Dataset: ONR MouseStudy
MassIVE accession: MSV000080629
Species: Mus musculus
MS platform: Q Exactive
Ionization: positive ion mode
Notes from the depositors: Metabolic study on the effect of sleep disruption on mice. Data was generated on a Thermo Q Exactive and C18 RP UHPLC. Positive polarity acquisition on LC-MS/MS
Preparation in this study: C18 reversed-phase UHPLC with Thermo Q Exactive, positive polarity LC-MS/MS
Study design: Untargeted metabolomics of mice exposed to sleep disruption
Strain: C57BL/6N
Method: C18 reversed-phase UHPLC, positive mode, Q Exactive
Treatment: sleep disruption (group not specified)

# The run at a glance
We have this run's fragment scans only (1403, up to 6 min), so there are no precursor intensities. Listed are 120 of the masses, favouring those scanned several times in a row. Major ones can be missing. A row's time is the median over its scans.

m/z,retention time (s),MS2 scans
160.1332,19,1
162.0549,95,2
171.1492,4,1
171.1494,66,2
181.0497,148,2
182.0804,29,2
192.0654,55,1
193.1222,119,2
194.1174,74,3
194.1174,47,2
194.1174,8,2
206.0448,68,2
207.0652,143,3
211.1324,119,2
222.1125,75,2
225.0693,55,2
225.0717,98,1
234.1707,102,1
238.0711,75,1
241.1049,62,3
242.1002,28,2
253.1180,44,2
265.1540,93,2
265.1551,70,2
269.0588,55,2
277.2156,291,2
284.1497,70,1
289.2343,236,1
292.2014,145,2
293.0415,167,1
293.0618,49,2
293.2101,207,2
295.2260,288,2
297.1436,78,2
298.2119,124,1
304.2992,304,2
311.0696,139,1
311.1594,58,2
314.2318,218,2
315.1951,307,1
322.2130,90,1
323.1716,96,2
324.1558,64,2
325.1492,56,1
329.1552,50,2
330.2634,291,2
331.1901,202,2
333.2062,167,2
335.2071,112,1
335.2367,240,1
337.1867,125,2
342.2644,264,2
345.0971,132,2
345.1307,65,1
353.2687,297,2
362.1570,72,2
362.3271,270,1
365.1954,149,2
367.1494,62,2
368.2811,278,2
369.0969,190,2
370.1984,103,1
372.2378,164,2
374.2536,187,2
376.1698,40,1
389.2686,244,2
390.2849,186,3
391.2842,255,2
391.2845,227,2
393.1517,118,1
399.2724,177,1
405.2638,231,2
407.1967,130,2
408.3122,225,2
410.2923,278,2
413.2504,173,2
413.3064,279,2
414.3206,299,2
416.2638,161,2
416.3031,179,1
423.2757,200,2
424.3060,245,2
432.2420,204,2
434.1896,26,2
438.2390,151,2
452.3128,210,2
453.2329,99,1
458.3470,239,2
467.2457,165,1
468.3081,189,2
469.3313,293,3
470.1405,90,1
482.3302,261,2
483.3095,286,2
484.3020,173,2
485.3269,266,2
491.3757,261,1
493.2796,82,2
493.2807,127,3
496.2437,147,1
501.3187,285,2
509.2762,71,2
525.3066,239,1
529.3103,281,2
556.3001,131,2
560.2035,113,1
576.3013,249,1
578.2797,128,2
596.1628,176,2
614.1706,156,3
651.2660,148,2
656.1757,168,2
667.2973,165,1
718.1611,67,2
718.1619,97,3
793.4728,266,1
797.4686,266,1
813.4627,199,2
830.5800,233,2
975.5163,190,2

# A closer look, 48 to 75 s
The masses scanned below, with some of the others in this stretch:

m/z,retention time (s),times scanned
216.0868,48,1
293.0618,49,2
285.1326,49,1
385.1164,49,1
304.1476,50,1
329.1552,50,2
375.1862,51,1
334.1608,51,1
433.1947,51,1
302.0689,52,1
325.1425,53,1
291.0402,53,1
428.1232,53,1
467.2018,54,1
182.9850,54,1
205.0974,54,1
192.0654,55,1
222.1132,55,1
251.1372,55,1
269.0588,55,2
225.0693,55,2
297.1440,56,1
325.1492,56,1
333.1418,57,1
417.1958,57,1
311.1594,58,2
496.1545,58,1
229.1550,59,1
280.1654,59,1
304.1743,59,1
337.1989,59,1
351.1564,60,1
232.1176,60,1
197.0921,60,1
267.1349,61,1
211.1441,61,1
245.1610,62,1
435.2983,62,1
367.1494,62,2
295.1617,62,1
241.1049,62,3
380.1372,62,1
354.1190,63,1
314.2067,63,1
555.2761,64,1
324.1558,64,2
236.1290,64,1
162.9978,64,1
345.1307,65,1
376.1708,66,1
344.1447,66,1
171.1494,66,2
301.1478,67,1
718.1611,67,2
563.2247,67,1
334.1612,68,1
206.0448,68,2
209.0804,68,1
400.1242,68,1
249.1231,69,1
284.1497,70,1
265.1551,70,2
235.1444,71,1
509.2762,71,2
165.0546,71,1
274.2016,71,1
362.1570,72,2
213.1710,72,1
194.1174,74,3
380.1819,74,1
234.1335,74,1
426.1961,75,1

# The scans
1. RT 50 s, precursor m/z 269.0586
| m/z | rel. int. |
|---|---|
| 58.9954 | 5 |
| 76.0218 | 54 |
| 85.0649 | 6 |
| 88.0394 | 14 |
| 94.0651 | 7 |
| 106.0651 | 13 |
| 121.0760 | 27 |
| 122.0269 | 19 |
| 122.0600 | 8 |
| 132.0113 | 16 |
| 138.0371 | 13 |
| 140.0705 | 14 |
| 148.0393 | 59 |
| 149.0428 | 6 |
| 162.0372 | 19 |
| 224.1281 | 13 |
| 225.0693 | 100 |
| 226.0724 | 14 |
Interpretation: Ion C11H13N2O4S+, likely [M+H]+ of C11H12N2O4S; structure open. Class: Carboxylic acids and derivatives.
Annotated peaks: 225.0693 C10H13N2O2S+ (CO2 lost); 162.0372 C9H8NS+; 148.0393 C8H6NO2+; 140.0705 C7H10NO2+; 138.0371 C7H8NS+; 132.0113 C4H6NO2S+; 122.0600 C7H8NO+; 122.0269 C3H8NO2S+; 121.0760 C7H9N2+; 106.0651 C7H8N+; 94.0651 C6H8N+; 88.0394 C3H6NO2+; 85.0649 C5H9O+; 76.0218 C2H6NS+; 58.9954 C2H3S+

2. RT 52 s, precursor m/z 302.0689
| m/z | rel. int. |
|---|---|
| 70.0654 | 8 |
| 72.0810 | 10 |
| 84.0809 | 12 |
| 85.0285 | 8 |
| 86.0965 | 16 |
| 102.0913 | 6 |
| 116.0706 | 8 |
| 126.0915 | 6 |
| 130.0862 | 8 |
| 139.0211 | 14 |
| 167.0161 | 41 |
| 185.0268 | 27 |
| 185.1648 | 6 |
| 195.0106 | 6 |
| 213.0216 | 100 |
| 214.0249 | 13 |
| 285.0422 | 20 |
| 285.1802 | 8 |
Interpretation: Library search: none. Formula candidates: C12H16NO6S+ 0.74. If C12H16NO6S+: fragment formulas: 285.0422 C12H13O6S+, 213.0216 C9H9O4S+, 195.0106 C9H7O3S+, 185.0268 C8H9O3S+, 167.0161 C8H7O2S+, 139.0211 C7H7OS+, 130.0862 C6H12NO2+, 126.0915 C7H12NO+, 116.0706 C5H10NO2+, 102.0913 C5H12NO+, 86.0965 C5H12N+, 85.0285 C4H5O2+, 84.0809 C5H10N+, 72.0810 C4H10N+, 70.0654 C4H8N+. Neutral losses: NH3 to 285.0422.

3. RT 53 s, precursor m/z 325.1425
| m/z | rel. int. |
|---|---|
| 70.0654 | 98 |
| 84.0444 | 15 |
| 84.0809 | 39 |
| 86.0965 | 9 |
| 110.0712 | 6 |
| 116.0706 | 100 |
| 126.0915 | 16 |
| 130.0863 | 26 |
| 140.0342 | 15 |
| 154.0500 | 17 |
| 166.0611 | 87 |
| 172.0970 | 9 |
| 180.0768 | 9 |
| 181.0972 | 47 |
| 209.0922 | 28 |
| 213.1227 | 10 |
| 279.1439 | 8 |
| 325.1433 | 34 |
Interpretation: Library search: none. No confident formula. By mass alone: 116.0706 C5H10NO2+, 86.0965 C5H12N+, 84.0809 C5H10N+, 84.0444 C4H6NO+, 70.0654 C4H8N+.

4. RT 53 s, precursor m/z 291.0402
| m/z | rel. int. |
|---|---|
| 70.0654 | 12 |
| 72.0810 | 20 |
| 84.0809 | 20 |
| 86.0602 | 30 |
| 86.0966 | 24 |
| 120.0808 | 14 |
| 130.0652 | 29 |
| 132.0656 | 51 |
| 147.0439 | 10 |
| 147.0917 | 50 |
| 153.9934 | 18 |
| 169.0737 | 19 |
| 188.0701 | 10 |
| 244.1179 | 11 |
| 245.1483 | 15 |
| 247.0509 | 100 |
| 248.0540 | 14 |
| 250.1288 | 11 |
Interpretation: Comes out with scan 1, and the two masses fit one molecule, C11H12N2O4S, as [M+H]+ there and [M+Na]+ here. That would make the ion C11H12N2NaO4S+.
Annotated peaks: 247.0509 C10H12N2NaO2S+ (CO2 lost); 188.0701 C11H10NO2+; 169.0737 C9H10N2Na+; 153.9934 C4H5NNaO2S+; 147.0917 C9H11N2+; 147.0439 C9H7O2+; 132.0656 C5H10NO3+; 130.0652 C9H8N+; 120.0808 C8H10N+; 86.0602 C4H8NO+; 84.0809 C5H10N+; 70.0654 C4H8N+

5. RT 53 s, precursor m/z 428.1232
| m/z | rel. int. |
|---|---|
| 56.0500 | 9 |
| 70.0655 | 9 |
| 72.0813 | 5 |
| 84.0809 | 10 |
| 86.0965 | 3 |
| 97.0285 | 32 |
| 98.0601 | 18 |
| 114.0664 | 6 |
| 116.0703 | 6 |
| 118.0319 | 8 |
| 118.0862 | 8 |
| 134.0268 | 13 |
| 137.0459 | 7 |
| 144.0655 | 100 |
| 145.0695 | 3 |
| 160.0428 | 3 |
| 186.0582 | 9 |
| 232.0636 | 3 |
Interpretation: Ion C16H22N5O7S+, likely [M+H]+ of C16H21N5O7S; structure open. Class: 5'-deoxyribonucleosides.
Annotated peaks: 186.0582 C8H12NO2S+; 144.0655 C6H10NO3+; 137.0459 C5H5N4O+; 134.0268 C4H8NO2S+; 118.0862 C5H12NO2+; 118.0319 C4H8NOS+; 116.0703 C5H10NO2+; 114.0664 C4H8N3O+; 98.0601 C5H8NO+; 97.0285 C5H5O2+; 84.0809 C5H10N+; 72.0813 C4H10N+; 70.0655 C4H8N+; 56.0500 C3H6N+
Structure candidates for C16H21N5O7S [M+H]+, most likely first: CC(=O)NC(CCSCC1OC(n2cnc3c(O)ncnc32)C(O)C1O)C(=O)O (in silico): 0.19; something else: 0.81

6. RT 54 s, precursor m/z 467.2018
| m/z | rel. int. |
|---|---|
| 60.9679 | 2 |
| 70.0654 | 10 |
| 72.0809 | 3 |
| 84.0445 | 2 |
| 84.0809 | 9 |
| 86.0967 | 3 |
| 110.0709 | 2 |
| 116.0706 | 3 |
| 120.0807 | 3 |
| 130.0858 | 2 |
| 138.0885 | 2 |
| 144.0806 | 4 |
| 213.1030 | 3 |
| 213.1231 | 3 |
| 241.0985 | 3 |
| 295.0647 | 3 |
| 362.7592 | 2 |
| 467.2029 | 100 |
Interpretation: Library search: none. No confident formula. By mass alone: 144.0806 C10H10N+, 120.0807 C8H10N+, 116.0706 C5H10NO2+, 110.0709 C5H8N3+, 86.0967 C5H12N+, 84.0809 C5H10N+, 84.0445 C4H6NO+, 72.0809 C4H10N+, 70.0654 C4H8N+.

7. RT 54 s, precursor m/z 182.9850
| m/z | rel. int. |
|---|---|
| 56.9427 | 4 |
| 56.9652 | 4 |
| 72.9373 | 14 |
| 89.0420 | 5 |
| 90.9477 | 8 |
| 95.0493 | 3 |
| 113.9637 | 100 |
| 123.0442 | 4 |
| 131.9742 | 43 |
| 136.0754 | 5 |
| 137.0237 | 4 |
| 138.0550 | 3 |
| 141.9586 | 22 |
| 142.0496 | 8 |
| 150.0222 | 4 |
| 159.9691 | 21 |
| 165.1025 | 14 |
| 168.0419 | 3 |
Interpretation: Reads as inorganic or metal-containing ion.

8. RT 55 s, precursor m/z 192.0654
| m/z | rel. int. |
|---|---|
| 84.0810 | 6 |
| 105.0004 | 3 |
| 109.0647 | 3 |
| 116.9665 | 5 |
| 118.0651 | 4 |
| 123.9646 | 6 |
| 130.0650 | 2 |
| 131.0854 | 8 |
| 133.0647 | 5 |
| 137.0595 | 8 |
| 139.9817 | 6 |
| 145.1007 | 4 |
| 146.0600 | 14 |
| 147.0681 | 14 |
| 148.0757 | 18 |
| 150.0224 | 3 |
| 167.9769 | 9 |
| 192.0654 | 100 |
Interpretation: Ion C10H10NO3+, likely [M+H]+ of C10H9NO3; structure open.
Annotated peaks: 192.0654 C10H10NO3+ (precursor); 148.0757 C9H10NO+ (CO2 lost); 147.0681 C9H9NO+•; 146.0600 C9H8NO+ (CH2O2 lost); 137.0595 C8H9O2+ (C2HNO lost); 133.0647 C9H9O+ (CHNO2 lost); 130.0650 C9H8N+ (CH2O3 lost); 118.0651 C8H8N+ (C2H2O3 lost); 109.0647 C7H9O+ (C3HNO2 lost)
Structure candidates for C10H9NO3 [M+H]+, most likely first: 5-hydroxyindole-3-acetic acid, O=C(O)Cc1c[nH]c2ccc(O)cc12: 0.11; something else: 0.89

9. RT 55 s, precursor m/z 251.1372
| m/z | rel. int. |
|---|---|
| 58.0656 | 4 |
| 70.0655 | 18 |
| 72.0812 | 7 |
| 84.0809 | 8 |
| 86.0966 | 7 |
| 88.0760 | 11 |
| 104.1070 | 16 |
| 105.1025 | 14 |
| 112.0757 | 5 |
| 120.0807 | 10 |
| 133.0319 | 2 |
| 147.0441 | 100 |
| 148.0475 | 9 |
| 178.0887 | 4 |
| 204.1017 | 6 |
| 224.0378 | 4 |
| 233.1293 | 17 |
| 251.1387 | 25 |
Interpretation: Ion C13H19N2O3+, likely [M+H]+ of C13H18N2O3; structure open. Class: Cinnamic acids and derivatives.
Annotated peaks: 251.1387 C13H19N2O3+ (precursor); 233.1293 C13H17N2O2+ (H2O lost); 204.1017 C12H14NO2+ (CH5NO lost); 147.0441 C9H7O2+; 120.0807 C8H10N+; 112.0757 C6H10NO+; 105.1025 C4H13N2O+; 104.1070 C5H14NO+; 88.0760 C4H10NO+; 86.0966 C5H12N+; 84.0809 C5H10N+; 72.0812 C4H10N+; 70.0655 C4H8N+
Structure candidates for C13H18N2O3 [M+H]+, most likely first: 1-Coumaroyl-2-hydroxyputrescine, NCCC(O)CNC(=O)C=Cc1ccc(O)cc1: 0.33; something else: 0.67

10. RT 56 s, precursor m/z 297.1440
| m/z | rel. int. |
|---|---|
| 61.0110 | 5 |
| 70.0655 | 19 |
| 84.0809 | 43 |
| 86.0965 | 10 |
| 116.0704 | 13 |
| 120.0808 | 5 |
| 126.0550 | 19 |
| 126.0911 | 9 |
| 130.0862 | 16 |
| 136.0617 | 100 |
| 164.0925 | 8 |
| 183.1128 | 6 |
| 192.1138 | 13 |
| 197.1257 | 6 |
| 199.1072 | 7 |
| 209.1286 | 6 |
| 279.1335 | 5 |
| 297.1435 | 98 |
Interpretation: Ion C14H21N2O5+, likely [M+H]+ of C14H20N2O5; structure open. Class: Carboxylic acids and derivatives. This scan alone may not settle the call.
Annotated peaks: 297.1435 C14H21N2O5+ (precursor); 279.1335 C14H19N2O4+ (H2O lost); 209.1286 C11H17N2O2+ (C3H4O3 lost); 199.1072 C9H15N2O3+ (C5H6O2 lost); 192.1138 C12H16O2+•; 183.1128 C9H15N2O2+; 164.0925 C6H14NO4+; 130.0862 C6H12NO2+; 126.0911 C7H12NO+; 126.0550 C6H8NO2+; 120.0808 C8H10N+; 116.0704 C5H10NO2+; 86.0965 C5H12N+; 84.0809 C5H10N+; 70.0655 C4H8N+
Structure candidates, most likely first: CC(=O)NC(CCCCn1cc(O)c(=O)cc1C)C(=O)O as [M+H]+ (in silico): 0.05; CC(=O)NC(CCCCn1ccc(=O)c(O)c1C)C(=O)O as [M+H]+ (in silico): 0.04; CC(=O)NC(CCCC[n+]1cc(O)cc(CO)c1)C(=O)O as [M]+: 0.04; something else: 0.87

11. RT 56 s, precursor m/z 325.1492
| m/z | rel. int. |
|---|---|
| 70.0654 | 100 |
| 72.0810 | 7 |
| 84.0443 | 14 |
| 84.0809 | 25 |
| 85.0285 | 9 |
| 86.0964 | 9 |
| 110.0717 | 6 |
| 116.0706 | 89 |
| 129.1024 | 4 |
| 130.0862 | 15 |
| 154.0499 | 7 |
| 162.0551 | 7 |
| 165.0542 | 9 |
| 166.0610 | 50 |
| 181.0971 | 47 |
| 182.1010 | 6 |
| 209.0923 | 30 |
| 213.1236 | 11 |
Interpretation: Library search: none. Formula candidates: C14H21N4O5+ 0.19. By mass alone: 116.0706 C5H10NO2+, 86.0964 C5H12N+, 85.0285 C4H5O2+, 84.0809 C5H10N+, 84.0443 C4H6NO+, 72.0810 C4H10N+, 70.0654 C4H8N+.

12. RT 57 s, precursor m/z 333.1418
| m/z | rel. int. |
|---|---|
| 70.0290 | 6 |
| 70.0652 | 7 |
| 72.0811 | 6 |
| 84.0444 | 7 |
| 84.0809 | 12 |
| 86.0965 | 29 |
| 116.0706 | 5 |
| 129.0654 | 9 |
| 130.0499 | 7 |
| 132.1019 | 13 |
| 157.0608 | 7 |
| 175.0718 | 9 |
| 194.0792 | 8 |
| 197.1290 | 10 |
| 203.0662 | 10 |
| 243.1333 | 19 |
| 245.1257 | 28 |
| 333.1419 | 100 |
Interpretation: Ion formula probably C15H22N2NaO5+. Another ion of the same compound would help confirm this.
Annotated peaks: 333.1419 C15H22N2NaO5+ (precursor); 245.1257 C12H18N2NaO2+ (C3H4O3 lost); 243.1333 C11H19N2O4+ (C4H3NaO lost); 203.0662 C7H11N2O5+; 194.0792 C8H13NNaO3+; 175.0718 C6H11N2O4+; 157.0608 C6H9N2O3+; 132.1019 C6H14NO2+; 130.0499 C5H8NO3+; 129.0654 C5H9N2O2+; 116.0706 C5H10NO2+; 86.0965 C5H12N+; 84.0809 C5H10N+; 84.0444 C4H6NO+; 72.0811 C4H10N+; 70.0652 C4H8N+; 70.0290 C3H4NO+

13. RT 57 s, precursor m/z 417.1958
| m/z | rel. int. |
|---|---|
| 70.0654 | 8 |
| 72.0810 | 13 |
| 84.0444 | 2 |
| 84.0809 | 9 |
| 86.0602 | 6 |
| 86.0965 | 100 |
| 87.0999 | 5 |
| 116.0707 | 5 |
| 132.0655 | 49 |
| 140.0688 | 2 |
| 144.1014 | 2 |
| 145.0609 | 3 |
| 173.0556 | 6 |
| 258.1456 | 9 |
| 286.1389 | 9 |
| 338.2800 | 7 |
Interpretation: Ion C17H29N4O8+, likely [M+H]+ of C17H28N4O8; structure open.
Annotated peaks: 286.1389 C12H20N3O5+; 258.1456 C11H20N3O4+; 173.0556 C6H9N2O4+; 132.0655 C5H10NO3+; 116.0707 C5H10NO2+; 86.0965 C5H12N+; 86.0602 C4H8NO+; 84.0809 C5H10N+; 72.0810 C4H10N+; 70.0654 C4H8N+

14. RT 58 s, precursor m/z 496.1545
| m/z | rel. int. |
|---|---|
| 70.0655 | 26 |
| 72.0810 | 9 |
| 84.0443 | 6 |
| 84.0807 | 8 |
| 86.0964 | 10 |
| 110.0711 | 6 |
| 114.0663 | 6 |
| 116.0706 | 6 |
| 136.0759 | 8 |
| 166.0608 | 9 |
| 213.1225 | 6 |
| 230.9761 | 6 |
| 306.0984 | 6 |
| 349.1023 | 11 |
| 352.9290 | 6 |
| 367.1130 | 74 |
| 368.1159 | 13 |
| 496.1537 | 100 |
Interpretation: Ion formula probably C20H23N7NaO7+.
Annotated peaks: 496.1537 C20H23N7NaO7+ (precursor); 367.1130 C15H16N6NaO4+; 213.1225 C10H17N2O3+; 166.0608 C7H8N3O2+; 136.0759 C8H10NO+; 116.0706 C5H10NO2+; 114.0663 C4H8N3O+; 110.0711 C5H8N3+; 86.0964 C5H12N+; 84.0807 C5H10N+; 84.0443 C4H6NO+; 72.0810 C4H10N+; 70.0655 C4H8N+

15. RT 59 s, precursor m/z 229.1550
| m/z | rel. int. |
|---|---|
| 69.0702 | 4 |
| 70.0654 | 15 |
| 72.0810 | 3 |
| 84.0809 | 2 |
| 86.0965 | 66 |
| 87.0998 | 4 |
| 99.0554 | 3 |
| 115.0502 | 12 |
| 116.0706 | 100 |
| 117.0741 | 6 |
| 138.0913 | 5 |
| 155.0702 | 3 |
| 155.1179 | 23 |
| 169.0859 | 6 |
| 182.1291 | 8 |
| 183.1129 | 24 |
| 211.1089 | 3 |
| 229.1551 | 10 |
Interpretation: Ion C11H21N2O3+, likely [M+H]+ of C11H20N2O3; structure open. Class: Carboxylic acids and derivatives.
Annotated peaks: 229.1551 C11H21N2O3+ (precursor); 183.1129 C9H15N2O2+ (C2H6O lost); 169.0859 C9H13O3+ (C2H8N2 lost); 155.1179 C8H15N2O+ (C3H6O2 lost); 138.0913 C8H12NO+ (C3H9NO2 lost); 116.0706 C5H10NO2+; 115.0502 C4H7N2O2+; 86.0965 C5H12N+; 70.0654 C4H8N+; 69.0702 C5H9+

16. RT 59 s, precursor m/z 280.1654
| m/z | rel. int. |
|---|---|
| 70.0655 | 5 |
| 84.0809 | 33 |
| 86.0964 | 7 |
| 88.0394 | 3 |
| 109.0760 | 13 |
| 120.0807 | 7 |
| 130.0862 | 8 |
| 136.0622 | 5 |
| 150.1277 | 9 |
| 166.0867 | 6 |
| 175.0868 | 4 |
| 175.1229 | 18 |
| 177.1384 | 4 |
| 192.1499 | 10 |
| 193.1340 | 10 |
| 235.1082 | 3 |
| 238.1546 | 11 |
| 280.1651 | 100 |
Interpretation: Ion C14H22N3O3+, likely [M+H]+ of C14H21N3O3; structure open.
Annotated peaks: 280.1651 C14H22N3O3+ (precursor); 238.1546 C12H20N3O2+ (C2H2O lost); 235.1082 C12H15N2O3+ (C2H7N lost); 193.1340 C11H17N2O+ (C3H5NO2 lost); 192.1499 C11H18N3+ (C3H4O3 lost); 177.1384 C11H17N2+; 175.1229 C11H15N2+; 175.0868 C10H11N2O+; 166.0867 C9H12NO2+; 150.1277 C10H16N+; 136.0622 C7H8N2O+•; 130.0862 C6H12NO2+; 120.0807 C8H10N+; 109.0760 C6H9N2+; 88.0394 C3H6NO2+; 86.0964 C5H12N+; 84.0809 C5H10N+; 70.0655 C4H8N+

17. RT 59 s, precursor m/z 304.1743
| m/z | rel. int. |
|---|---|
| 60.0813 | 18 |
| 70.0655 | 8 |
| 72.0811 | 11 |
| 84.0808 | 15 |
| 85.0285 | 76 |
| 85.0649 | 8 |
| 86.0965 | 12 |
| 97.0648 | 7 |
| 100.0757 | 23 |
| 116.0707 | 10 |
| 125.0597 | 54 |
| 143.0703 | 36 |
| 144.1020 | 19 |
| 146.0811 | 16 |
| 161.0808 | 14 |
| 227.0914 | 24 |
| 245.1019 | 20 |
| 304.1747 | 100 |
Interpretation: Lipid: CAR 7:1;O2 (C14H25NO6, [M+H]+).
Annotated peaks: 304.1747 C14H26NO6+ (precursor); 245.1019 C11H17O6+ (C3H9N lost); 227.0914 C11H15O5+; 161.0808 C7H13O4+; 146.0811 C6H12NO3+; 144.1020 C7H14NO2+; 143.0703 C7H11O3+; 125.0597 C7H9O2+; 116.0707 C5H10NO2+; 100.0757 C5H10NO+; 97.0648 C6H9O+; 86.0965 C5H12N+; 85.0649 C5H9O+; 85.0285 C4H5O2+; 84.0808 C5H10N+; 72.0811 C4H10N+; 70.0655 C4H8N+; 60.0813 C3H10N+

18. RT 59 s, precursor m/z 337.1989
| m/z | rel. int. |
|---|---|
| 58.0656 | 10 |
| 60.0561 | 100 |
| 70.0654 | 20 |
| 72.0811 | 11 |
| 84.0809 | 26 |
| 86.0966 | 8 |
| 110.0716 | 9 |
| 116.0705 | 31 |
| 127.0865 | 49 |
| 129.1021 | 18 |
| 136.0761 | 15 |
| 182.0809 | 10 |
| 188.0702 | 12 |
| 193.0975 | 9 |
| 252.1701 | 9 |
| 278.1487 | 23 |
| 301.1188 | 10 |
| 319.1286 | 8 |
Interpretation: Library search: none. No confident formula. By mass alone: 136.0761 C8H10NO+, 116.0705 C5H10NO2+, 86.0966 C5H12N+, 84.0809 C5H10N+, 72.0811 C4H10N+, 70.0654 C4H8N+, 58.0656 C3H8N+.

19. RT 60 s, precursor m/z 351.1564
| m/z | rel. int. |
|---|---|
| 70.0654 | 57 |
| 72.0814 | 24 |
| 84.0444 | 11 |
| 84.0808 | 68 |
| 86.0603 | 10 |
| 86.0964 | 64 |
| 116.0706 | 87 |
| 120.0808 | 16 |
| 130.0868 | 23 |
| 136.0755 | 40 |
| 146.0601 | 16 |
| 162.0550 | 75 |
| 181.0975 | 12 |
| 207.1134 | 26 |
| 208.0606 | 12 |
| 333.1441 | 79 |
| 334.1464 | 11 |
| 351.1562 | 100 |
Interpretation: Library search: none. Formula candidates: C17H23N2O6+ 0.30. By mass alone: 130.0868 C6H12NO2+, 120.0808 C8H10N+, 116.0706 C5H10NO2+, 86.0964 C5H12N+, 86.0603 C4H8NO+, 84.0808 C5H10N+, 84.0444 C4H6NO+, 72.0814 C4H10N+, 70.0654 C4H8N+.

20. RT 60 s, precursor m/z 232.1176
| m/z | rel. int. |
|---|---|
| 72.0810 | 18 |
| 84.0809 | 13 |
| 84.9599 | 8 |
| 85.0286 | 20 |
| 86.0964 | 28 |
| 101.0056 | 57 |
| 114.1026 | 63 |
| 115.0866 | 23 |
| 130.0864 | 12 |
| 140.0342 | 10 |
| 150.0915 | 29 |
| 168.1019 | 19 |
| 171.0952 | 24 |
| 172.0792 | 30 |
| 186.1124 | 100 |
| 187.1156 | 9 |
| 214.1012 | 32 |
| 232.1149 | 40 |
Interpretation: Ion C10H18NO5+, likely [M+H]+ of C10H17NO5; structure open.

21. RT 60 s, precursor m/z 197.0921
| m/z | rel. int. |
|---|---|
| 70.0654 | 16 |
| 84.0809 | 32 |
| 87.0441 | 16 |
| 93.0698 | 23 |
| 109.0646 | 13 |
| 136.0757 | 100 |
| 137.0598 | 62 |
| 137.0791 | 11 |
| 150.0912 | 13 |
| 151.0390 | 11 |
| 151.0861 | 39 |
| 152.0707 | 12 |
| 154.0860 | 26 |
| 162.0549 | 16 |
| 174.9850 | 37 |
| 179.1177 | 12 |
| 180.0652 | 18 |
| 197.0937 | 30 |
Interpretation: Ion C9H13N2O3+, likely [M+H]+ of C9H12N2O3; structure open.
Annotated peaks: 197.0937 C9H13N2O3+ (precursor); 180.0652 C9H10NO3+ (NH3 lost); 162.0549 C9H8NO2+ (H2O + NH3 lost); 154.0860 C8H12NO2+ (HNCO lost); 152.0707 C8H10NO2+ (CH3NO lost); 151.0861 C8H11N2O+ (CH2O2 lost); 151.0390 C8H7O3+ (CH6N2 lost); 137.0598 C8H9O2+ (CH4N2O lost); 136.0757 C8H10NO+ (CH3NO2 lost); 109.0646 C7H9O+ (C2H4N2O2 lost); 93.0698 C7H9+; 87.0441 C4H7O2+; 84.0809 C5H10N+; 70.0654 C4H8N+

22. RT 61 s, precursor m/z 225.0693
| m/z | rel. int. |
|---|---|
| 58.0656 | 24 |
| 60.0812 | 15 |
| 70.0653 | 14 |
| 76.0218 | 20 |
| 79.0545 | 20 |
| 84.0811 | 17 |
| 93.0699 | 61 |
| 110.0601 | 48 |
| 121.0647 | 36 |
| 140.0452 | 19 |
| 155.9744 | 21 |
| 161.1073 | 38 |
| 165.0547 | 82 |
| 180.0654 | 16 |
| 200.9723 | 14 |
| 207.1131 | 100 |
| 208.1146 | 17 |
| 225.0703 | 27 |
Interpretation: Ion formula probably C10H13N2O2S+. This scan alone may not settle the call.

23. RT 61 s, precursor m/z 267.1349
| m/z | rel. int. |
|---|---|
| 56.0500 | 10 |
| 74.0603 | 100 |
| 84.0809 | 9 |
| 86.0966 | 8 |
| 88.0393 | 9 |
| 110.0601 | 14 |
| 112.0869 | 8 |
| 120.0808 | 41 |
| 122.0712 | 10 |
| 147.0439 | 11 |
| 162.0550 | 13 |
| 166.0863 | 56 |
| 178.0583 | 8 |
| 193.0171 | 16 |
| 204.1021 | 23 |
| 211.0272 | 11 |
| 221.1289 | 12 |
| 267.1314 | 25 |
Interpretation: Ion formula probably C13H19N2O4+. This scan alone may not settle the call.
Annotated peaks: 267.1314 C13H19N2O4+ (precursor); 221.1289 C12H17N2O2+ (CH2O2 lost); 204.1021 C12H14NO2+ (CH5NO2 lost); 166.0863 C9H12NO2+; 162.0550 C9H8NO2+; 147.0439 C9H7O2+; 120.0808 C8H10N+; 110.0601 C6H8NO+; 88.0393 C3H6NO2+; 86.0966 C5H12N+; 84.0809 C5H10N+; 74.0603 C3H8NO+; 56.0500 C3H6N+

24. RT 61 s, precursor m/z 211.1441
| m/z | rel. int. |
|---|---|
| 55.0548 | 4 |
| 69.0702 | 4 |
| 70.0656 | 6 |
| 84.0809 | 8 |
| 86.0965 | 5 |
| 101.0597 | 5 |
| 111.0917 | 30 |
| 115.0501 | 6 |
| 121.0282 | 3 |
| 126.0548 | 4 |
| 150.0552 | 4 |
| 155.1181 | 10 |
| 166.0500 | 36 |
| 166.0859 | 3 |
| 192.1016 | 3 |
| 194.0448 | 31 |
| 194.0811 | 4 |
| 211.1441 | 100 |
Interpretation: Ion formula probably C11H19N2O2+. This scan alone may not settle the call.
Annotated peaks: 211.1441 C11H19N2O2+ (precursor); 166.0859 C9H12NO2+ (C2H7N lost); 155.1181 C8H15N2O+ (C3H4O lost); 126.0548 C6H8NO2+ (C5H11N lost); 115.0501 C4H7N2O2+ (C7H12 lost); 111.0917 C6H11N2+; 101.0597 C5H9O2+; 86.0965 C5H12N+; 84.0809 C5H10N+; 70.0656 C4H8N+; 69.0702 C5H9+; 55.0548 C4H7+

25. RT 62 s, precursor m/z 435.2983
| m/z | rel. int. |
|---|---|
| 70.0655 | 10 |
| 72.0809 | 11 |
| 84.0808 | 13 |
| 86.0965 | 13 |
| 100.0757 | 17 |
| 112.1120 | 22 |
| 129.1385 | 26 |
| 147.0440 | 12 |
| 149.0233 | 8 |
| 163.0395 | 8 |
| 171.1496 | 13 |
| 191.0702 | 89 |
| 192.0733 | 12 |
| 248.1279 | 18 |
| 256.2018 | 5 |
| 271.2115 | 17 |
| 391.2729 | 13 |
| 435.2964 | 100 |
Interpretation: Ion formula probably C23H39N4O4+. This scan alone may not settle the call.
Annotated peaks: 435.2964 C23H39N4O4+ (precursor); 271.2115 C13H27N4O2+; 256.2018 C13H26N3O2+; 248.1279 C14H18NO3+; 191.0702 C11H11O3+; 171.1496 C9H19N2O+; 163.0395 C9H7O3+; 149.0233 C8H5O3+; 147.0440 C9H7O2+; 129.1385 C7H17N2+; 112.1120 C7H14N+; 100.0757 C5H10NO+; 86.0965 C5H12N+; 84.0808 C5H10N+; 72.0809 C4H10N+; 70.0655 C4H8N+

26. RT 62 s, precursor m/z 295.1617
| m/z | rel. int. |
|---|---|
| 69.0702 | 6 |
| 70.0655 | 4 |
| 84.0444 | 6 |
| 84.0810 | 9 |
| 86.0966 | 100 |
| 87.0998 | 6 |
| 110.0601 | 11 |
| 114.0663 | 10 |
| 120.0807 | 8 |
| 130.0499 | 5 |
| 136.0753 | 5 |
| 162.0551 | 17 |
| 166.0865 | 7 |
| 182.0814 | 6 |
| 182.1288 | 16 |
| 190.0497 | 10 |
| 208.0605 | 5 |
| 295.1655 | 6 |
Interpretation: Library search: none. No confident formula. By mass alone: 86.0966 C5H12N+, 84.0810 C5H10N+, 84.0444 C4H6NO+, 69.0702 C5H9+.

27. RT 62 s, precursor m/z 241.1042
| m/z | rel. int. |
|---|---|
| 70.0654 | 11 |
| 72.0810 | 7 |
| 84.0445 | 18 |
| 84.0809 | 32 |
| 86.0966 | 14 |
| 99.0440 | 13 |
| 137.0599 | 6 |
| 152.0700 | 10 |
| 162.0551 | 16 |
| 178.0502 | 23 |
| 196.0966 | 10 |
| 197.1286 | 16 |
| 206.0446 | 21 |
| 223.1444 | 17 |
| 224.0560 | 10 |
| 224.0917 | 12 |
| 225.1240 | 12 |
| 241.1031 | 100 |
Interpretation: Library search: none. No confident formula. By mass alone: 84.0809 C5H10N+, 84.0445 C4H6NO+.

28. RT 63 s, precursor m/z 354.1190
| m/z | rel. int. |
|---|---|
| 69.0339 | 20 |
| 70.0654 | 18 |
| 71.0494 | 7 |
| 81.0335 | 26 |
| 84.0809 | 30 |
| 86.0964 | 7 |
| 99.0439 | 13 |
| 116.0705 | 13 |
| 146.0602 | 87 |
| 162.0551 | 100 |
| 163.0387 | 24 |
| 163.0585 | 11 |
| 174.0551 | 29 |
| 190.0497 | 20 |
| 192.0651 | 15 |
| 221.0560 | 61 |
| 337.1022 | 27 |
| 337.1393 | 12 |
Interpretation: Ion C16H20NO8+, likely [M+H]+ of C16H19NO8; structure open.
Annotated peaks: 192.0651 C10H10NO3+; 190.0497 C10H8NO3+; 174.0551 C10H8NO2+; 163.0387 C9H7O3+; 162.0551 C9H8NO2+; 146.0602 C9H8NO+; 116.0705 C5H10NO2+; 99.0439 C5H7O2+; 86.0964 C5H12N+; 84.0809 C5H10N+; 81.0335 C5H5O+; 71.0494 C4H7O+; 70.0654 C4H8N+; 69.0339 C4H5O+
Structure candidates for C16H19NO8 [M+H]+, most likely first: 2-oxindole-3-acetyl-glucose, O=C(CC1C(=O)Nc2ccccc21)OC1OC(CO)C(O)C(O)C1O: 0.14; O=C(Cc1c[nH]c2ccc(O)cc12)OC1C(O)C(O)C(O)C(O)C1O (in silico): 0.10; something else: 0.76

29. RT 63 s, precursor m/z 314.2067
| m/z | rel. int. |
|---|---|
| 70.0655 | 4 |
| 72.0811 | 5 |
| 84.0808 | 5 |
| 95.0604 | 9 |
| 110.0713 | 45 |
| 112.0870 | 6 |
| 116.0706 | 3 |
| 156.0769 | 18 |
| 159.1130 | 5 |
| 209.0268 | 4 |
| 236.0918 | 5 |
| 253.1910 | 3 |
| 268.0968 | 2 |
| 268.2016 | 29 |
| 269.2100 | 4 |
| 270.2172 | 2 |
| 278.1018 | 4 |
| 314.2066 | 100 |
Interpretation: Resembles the [M+H]+ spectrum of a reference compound (CCCCCCCCC(=O)NC(Cc1c[nH]cn1)C(=O)O, m/z 296.1969); the precursor differs by +H2O. That gives C15H28N3O4+. The formula is firmer than the structure.
Annotated peaks: 314.2066 C15H28N3O4+ (precursor); 270.2172 C14H28N3O2+ (CO2 lost); 268.2016 C14H26N3O2+ (CH2O2 lost); 253.1910 C14H25N2O2+ (CH3NO2 lost); 156.0769 C6H10N3O2+; 116.0706 C5H10NO2+; 112.0870 C5H10N3+; 110.0713 C5H8N3+; 95.0604 C5H7N2+; 84.0808 C5H10N+; 72.0811 C4H10N+; 70.0655 C4H8N+

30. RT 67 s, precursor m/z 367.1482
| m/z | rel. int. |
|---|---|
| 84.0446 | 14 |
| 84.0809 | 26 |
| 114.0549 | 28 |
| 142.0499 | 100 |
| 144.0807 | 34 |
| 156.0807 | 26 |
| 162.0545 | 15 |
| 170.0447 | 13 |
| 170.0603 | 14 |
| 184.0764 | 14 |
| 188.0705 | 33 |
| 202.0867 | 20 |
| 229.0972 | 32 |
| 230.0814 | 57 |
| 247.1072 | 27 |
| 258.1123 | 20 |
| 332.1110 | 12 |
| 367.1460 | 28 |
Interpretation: Ion C17H23N2O7+, likely [M+H]+ of C17H22N2O7; structure open.
Annotated peaks: 367.1460 C17H23N2O7+ (precursor); 332.1110 C17H18NO6+ (H2O + NH3 lost); 258.1123 C15H16NO3+; 247.1072 C13H15N2O3+; 230.0814 C13H12NO3+; 229.0972 C13H13N2O2+; 202.0867 C12H12NO2+; 188.0705 C11H10NO2+; 184.0764 C12H10NO+; 170.0603 C11H8NO+; 170.0447 C7H8NO4+; 162.0545 C9H8NO2+; 156.0807 C11H10N+; 144.0807 C10H10N+; 142.0499 C6H8NO3+; 114.0549 C5H8NO2+; 84.0809 C5H10N+; 84.0446 C4H6NO+

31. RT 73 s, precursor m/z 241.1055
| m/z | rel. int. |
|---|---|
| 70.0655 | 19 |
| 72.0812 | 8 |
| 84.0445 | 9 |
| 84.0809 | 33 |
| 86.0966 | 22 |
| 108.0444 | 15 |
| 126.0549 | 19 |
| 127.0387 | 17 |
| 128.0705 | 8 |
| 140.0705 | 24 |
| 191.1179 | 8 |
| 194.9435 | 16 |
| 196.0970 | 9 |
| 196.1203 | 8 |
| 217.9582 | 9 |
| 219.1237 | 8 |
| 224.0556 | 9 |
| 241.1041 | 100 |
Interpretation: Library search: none. No confident formula. By mass alone: 86.0966 C5H12N+, 84.0809 C5H10N+, 84.0445 C4H6NO+, 72.0812 C4H10N+, 70.0655 C4H8N+.

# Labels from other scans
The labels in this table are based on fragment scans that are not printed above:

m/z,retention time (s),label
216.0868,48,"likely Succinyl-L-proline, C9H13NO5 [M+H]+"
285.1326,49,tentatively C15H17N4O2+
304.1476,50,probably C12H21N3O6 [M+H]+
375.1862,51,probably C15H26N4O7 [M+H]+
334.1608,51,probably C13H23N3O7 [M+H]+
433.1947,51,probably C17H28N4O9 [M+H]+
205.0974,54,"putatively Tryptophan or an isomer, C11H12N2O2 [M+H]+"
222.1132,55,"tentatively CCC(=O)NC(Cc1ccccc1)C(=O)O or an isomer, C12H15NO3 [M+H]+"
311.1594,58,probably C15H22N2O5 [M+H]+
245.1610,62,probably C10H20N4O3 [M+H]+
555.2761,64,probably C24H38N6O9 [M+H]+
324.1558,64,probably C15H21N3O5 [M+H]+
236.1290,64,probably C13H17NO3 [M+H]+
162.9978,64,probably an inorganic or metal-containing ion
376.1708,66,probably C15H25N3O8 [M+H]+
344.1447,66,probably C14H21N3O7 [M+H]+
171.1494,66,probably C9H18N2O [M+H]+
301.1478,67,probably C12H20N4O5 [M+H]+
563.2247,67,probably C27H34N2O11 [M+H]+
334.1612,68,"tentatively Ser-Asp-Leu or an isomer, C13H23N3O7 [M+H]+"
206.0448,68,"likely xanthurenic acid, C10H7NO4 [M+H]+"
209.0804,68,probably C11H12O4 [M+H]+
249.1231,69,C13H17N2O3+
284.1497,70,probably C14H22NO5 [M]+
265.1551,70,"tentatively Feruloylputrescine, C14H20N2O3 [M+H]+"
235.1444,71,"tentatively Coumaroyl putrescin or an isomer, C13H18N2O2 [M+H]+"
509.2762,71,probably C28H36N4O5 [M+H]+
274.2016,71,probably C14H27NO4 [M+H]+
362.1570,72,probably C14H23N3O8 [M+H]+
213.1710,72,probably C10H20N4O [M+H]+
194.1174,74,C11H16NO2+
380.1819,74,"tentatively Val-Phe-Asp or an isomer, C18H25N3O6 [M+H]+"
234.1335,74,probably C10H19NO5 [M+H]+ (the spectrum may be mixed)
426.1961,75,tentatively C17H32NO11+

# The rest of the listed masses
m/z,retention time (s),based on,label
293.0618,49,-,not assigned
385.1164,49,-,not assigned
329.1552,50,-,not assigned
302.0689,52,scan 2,not assigned
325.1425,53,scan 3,not assigned
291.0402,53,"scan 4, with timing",probably [M+Na]+ of the molecule that gives 269.0588 (C11H12N2O4S)
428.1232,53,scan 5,probably C16H21N5O7S [M+H]+
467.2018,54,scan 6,not assigned
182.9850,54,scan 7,probably an inorganic or metal-containing ion
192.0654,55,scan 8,probably C10H9NO3 [M+H]+
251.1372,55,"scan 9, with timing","probably C13H18N2O3 [M+H]+, though it may just be [M+Na]+ of the molecule that gives 229.1550 (C11H20N2O3)"
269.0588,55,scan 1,probably C11H12N2O4S [M+H]+
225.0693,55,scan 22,tentatively C10H13N2O2S+
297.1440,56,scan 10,probably C14H20N2O5 [M+H]+
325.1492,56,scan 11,not assigned
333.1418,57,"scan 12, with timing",probably [M+Na]+ of the molecule that gives 311.1594 (C15H22N2O5)
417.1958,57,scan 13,probably C17H28N4O8 [M+H]+
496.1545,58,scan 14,tentatively C20H23N7NaO7+
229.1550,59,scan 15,probably C11H20N2O3 [M+H]+
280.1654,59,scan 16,probably C14H21N3O3 [M+H]+
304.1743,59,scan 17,"CAR 7:1;O2, C14H25NO6 [M+H]+"
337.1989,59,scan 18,not assigned
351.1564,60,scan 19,not assigned
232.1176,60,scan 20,probably C10H17NO5 [M+H]+
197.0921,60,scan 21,probably C9H12N2O3 [M+H]+
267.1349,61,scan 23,tentatively C13H19N2O4+
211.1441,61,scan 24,tentatively C11H19N2O2+
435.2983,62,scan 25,tentatively C23H39N4O4+
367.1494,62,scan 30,probably C17H22N2O7 [M+H]+
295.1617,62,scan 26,not assigned
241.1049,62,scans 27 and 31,not assigned
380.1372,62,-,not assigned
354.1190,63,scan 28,probably C16H19NO8 [M+H]+
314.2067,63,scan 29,C15H28N3O4+
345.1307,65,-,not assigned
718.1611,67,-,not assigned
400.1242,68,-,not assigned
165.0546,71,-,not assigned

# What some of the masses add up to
- At 55 s, 2 masses probably come from one molecule, C11H12N2O4S: 269.0588 [M+H]+ and 291.0402 [M+Na]+.
- At 58 s, 2 masses probably come from one molecule, C15H22N2O5: 311.1594 [M+H]+ and 333.1418 [M+Na]+.